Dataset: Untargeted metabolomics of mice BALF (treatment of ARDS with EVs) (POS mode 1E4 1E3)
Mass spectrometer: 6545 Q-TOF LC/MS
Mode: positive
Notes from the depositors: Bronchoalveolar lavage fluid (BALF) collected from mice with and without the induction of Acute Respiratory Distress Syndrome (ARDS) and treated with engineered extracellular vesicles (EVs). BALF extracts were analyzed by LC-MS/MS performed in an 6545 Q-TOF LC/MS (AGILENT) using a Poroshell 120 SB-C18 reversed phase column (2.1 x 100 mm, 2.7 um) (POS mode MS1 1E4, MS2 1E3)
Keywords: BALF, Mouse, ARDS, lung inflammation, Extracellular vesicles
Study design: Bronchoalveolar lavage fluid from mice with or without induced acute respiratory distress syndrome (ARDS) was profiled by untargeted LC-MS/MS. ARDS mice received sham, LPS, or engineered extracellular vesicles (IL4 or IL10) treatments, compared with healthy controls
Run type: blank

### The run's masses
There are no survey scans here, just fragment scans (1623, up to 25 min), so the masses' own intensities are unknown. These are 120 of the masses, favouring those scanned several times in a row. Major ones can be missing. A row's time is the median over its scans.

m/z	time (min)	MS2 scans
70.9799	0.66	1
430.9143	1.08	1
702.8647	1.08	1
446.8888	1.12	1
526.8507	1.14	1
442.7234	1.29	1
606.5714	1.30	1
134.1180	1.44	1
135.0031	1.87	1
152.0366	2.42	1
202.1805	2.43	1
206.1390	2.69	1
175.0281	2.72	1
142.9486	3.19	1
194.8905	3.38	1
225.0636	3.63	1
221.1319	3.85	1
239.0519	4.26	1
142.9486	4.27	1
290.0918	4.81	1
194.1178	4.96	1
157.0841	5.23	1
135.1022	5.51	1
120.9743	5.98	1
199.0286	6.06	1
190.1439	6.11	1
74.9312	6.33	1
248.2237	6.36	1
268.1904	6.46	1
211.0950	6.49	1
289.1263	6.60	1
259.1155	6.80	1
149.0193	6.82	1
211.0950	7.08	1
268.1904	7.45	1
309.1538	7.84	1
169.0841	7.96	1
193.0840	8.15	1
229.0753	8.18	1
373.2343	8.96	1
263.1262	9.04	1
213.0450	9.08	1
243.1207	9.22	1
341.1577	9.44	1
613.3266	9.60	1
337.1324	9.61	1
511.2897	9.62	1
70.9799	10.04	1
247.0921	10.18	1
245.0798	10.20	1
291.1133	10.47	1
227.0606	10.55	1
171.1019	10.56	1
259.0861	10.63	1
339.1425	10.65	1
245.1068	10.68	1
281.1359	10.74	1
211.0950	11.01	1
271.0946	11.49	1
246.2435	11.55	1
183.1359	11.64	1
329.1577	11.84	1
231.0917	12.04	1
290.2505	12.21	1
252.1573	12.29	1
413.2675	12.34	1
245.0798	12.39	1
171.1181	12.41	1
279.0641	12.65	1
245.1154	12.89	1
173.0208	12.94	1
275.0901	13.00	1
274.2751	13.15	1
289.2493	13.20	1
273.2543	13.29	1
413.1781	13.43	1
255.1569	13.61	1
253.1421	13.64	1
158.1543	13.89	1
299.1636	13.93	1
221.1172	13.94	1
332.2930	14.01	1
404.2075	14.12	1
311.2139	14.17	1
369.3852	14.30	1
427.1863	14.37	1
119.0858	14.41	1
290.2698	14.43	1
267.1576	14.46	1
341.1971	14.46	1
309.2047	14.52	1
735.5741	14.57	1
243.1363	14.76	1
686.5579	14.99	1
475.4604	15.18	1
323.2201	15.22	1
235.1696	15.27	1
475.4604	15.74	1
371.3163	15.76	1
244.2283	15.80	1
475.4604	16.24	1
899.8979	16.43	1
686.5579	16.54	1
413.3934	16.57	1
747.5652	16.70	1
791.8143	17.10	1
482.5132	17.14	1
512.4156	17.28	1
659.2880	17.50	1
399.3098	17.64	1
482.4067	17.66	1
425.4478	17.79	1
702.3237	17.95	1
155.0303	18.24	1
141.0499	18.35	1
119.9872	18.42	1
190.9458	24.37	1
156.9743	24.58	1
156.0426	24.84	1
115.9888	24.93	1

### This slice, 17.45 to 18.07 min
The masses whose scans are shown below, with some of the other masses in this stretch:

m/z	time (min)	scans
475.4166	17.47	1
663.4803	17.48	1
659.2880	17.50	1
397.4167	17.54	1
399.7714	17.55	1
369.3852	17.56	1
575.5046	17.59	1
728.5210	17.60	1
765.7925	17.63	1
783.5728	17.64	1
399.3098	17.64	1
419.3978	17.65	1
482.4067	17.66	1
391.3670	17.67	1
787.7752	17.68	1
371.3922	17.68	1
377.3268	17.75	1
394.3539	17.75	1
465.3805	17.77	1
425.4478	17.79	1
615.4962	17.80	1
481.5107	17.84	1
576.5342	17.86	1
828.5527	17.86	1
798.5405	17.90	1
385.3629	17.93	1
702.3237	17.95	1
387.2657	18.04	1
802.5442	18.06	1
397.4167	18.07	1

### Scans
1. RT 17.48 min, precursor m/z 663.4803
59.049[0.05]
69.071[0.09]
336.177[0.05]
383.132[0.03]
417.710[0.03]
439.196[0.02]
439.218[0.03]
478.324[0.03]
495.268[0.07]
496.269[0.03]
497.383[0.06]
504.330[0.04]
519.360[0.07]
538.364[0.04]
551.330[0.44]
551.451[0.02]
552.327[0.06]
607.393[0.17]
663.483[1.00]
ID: Best ion formula, uncertain: C37H68NaO8+. Another ion of the same compound would help confirm this.

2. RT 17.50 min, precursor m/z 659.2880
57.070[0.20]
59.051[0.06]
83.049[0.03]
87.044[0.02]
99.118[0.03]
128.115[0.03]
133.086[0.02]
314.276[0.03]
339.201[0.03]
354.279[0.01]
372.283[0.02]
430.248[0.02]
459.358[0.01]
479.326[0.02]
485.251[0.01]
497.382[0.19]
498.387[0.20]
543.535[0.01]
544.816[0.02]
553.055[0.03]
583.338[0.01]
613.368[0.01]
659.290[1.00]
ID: No confident formula. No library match.

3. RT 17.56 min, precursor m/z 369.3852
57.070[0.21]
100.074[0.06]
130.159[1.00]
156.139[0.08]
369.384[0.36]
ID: Likely formula C23H48N2O ([M+H]+, ion C23H49N2O+). (p = 0.89). Class: Organic carbonic acids and derivatives.
Fragment ions:
- 369.384 C23H49N2O+ (precursor)
- 156.139 C9H18NO+
- 130.159 C8H20N+
- 100.074 C5H10NO+
- 57.070 C4H9+
Possible structures for C23H48N2O [M+H]+ (probability):
- CCCCCCCCCCCCCCNC(=O)N(CCCC)CCCC (in silico), p=14%
- none of these, p=86%

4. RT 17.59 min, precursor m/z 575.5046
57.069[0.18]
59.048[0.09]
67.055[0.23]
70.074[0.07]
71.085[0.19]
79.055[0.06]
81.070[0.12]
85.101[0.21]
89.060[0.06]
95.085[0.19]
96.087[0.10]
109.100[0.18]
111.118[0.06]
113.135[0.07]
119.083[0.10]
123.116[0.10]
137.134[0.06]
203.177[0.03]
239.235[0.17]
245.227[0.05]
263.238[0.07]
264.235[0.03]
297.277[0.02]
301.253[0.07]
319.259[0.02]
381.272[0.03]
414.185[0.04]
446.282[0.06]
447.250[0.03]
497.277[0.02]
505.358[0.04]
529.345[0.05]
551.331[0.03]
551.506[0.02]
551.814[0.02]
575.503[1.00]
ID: Best ion formula, uncertain: C37H67O4+.
Fragment ions:
- 575.503 C37H67O4+ (precursor)
- 301.253 C21H33O+
- 297.277 C19H37O2+
- 263.238 C18H31O+
- 245.227 C18H29+
- 239.235 C16H31O+
- 203.177 C15H23+
- 123.116 C9H15+
- 111.118 C8H15+
- 109.100 C8H13+
- 95.085 C7H11+
- 85.101 C6H13+
- 81.070 C6H9+
- 79.055 C6H7+
- 71.085 C5H11+
- 67.055 C5H7+
- 59.048 C3H7O+
- 57.069 C4H9+

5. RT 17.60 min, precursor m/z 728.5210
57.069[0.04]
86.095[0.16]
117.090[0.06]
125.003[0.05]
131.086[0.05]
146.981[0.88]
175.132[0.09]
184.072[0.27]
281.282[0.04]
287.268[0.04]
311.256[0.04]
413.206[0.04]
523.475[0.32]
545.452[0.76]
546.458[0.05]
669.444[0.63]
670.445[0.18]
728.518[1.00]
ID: Likely formula C38H76NO8P ([M+Na]+, ion C38H76NNaO8P+). (p = 0.73). Class: Glycerophospholipids.
Fragment ions:
- 728.518 C38H76NNaO8P+ (precursor)
- 669.444 C35H67NaO8P+ (loss of C3H9N)
- 413.206 C19H35NaO6P+
- 281.282 C19H37O+
- 175.132 C9H19O3+
- 146.981 C2H5NaO4P+
- 131.086 C10H11+
- 117.090 C6H13O2+
- 57.069 C4H9+

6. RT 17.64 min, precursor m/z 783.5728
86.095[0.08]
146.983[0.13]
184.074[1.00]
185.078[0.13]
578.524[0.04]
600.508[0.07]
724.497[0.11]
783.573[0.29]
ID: Best ion formula, uncertain: C42H82NNaO8P+. What was isolated is the M+1 isotope of that ion. (p = 0.67)

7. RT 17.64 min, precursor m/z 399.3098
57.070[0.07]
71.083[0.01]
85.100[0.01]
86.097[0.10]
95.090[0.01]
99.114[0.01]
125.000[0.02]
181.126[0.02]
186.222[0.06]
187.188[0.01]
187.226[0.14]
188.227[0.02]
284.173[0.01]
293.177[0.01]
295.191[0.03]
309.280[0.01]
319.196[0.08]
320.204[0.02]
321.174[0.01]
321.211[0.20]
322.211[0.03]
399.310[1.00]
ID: No confident formula. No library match.

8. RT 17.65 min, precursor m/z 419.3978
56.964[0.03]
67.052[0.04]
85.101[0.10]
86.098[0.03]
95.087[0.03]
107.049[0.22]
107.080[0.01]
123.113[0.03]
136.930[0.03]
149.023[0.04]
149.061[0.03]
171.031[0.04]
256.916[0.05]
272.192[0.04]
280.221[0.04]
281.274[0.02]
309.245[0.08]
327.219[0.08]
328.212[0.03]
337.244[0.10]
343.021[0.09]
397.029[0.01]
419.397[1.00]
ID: Best ion formula, uncertain: C25H52N2NaO+. Another ion of the same compound would help confirm this.

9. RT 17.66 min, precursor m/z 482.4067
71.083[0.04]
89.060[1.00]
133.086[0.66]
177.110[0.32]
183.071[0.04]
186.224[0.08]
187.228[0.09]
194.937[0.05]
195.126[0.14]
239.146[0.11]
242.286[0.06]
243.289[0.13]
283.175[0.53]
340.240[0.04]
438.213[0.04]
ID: Likely formula C25H52O7 ([M+NH4]+, ion C25H56NO7+). (p = 0.80).
Fragment ions:
- 283.175 C12H27O7+
- 242.286 C16H36N+
- 186.224 C12H28N+
Possible structures for C25H52O7 [M+NH4]+ (probability):
- CCCCCCCCCCCCCOCCOCCOCCOCCOCCOCCO, p=13%
- CCCCCCCCCCCC(C)OCCOCCOCCOCCOCCOCCO (in silico), p=7%
- none of these, p=80%

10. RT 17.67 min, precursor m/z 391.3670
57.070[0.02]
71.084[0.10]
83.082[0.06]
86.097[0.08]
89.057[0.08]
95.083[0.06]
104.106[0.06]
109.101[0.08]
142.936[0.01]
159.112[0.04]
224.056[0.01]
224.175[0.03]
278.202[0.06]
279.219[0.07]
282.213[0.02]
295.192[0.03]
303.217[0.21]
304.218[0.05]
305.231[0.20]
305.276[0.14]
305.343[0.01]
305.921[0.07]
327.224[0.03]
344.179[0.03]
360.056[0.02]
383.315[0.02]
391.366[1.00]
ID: Composition C23H48N2NaO+; not identified further. Another ion of the same compound would help confirm this.

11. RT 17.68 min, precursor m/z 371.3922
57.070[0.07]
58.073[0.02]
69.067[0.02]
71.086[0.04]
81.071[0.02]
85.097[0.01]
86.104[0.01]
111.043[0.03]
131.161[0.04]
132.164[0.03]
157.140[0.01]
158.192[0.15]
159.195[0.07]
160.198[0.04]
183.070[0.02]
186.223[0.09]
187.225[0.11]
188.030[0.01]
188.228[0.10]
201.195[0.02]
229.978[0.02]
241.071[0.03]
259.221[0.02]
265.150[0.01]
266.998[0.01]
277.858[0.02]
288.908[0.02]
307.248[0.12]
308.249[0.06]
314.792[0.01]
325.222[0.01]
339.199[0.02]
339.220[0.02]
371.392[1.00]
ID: No confident formula. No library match.

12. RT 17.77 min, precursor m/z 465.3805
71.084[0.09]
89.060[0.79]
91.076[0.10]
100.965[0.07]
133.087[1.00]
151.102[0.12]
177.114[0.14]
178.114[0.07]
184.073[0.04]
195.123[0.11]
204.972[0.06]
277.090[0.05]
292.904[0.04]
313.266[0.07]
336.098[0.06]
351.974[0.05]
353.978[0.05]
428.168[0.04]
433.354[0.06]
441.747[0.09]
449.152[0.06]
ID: Best ion formula, uncertain: C25H53O7+. (p = 0.80).
Fragment ions:
- 433.354 C24H49O6+ (loss of CH4O)
- 195.123 C8H19O5+
- 91.076 C4H11O2+
- 71.084 C5H11+
Possible structures for C25H52O7 [M+H]+ (probability):
- CCCCCCCCCCCCCOCCOCCOCCOCCOCCOCCO, p=10%
- none of these, p=90%

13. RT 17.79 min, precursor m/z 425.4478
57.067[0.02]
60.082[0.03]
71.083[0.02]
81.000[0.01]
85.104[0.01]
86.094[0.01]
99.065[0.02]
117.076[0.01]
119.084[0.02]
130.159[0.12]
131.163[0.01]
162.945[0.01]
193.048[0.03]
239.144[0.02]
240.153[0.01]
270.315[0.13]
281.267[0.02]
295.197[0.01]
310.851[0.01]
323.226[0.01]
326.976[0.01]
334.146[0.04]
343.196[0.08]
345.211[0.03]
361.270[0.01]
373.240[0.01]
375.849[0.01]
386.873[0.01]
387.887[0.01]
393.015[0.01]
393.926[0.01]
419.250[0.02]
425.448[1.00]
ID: Best ion formula, uncertain: C27H57N2O+.

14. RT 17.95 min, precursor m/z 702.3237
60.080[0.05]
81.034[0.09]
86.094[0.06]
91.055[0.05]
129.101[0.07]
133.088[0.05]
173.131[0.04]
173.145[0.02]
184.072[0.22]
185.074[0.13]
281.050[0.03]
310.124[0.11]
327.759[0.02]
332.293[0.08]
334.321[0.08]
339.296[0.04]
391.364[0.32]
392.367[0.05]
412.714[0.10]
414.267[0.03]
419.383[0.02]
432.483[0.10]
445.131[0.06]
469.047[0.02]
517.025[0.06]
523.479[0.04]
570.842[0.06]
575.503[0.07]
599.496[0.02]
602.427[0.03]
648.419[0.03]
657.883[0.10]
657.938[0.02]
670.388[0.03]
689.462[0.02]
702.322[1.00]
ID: No confident formula. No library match.

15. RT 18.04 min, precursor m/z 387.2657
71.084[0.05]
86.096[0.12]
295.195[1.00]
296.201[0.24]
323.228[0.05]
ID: Candidate ion formulas, none certain: C23H35N2O3+ 0.43. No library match.

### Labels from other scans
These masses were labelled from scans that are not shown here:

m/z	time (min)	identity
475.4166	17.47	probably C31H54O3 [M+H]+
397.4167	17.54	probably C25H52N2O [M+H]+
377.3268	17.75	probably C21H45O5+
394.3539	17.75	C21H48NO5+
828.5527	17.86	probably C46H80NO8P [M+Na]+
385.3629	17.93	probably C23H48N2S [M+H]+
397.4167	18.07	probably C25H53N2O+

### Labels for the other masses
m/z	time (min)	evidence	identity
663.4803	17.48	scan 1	tentatively C37H68NaO8+
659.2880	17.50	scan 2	no label
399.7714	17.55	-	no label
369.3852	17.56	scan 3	probably C23H48N2O [M+H]+
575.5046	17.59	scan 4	tentatively C37H67O4+
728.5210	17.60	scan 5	probably C38H76NO8P [M+Na]+
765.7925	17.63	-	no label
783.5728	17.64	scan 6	perhaps an isotope peak of C42H82NNaO8P+
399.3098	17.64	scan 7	no label
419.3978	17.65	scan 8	tentatively C25H52N2NaO+
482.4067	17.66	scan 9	probably C25H52O7 [M+NH4]+
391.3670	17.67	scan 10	probably C23H48N2NaO+
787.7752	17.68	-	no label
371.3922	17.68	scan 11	no label
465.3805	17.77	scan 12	tentatively C25H53O7+
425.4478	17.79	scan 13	tentatively C27H57N2O+
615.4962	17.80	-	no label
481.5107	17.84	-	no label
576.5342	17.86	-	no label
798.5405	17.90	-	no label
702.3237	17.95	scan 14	no label
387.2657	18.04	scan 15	no label
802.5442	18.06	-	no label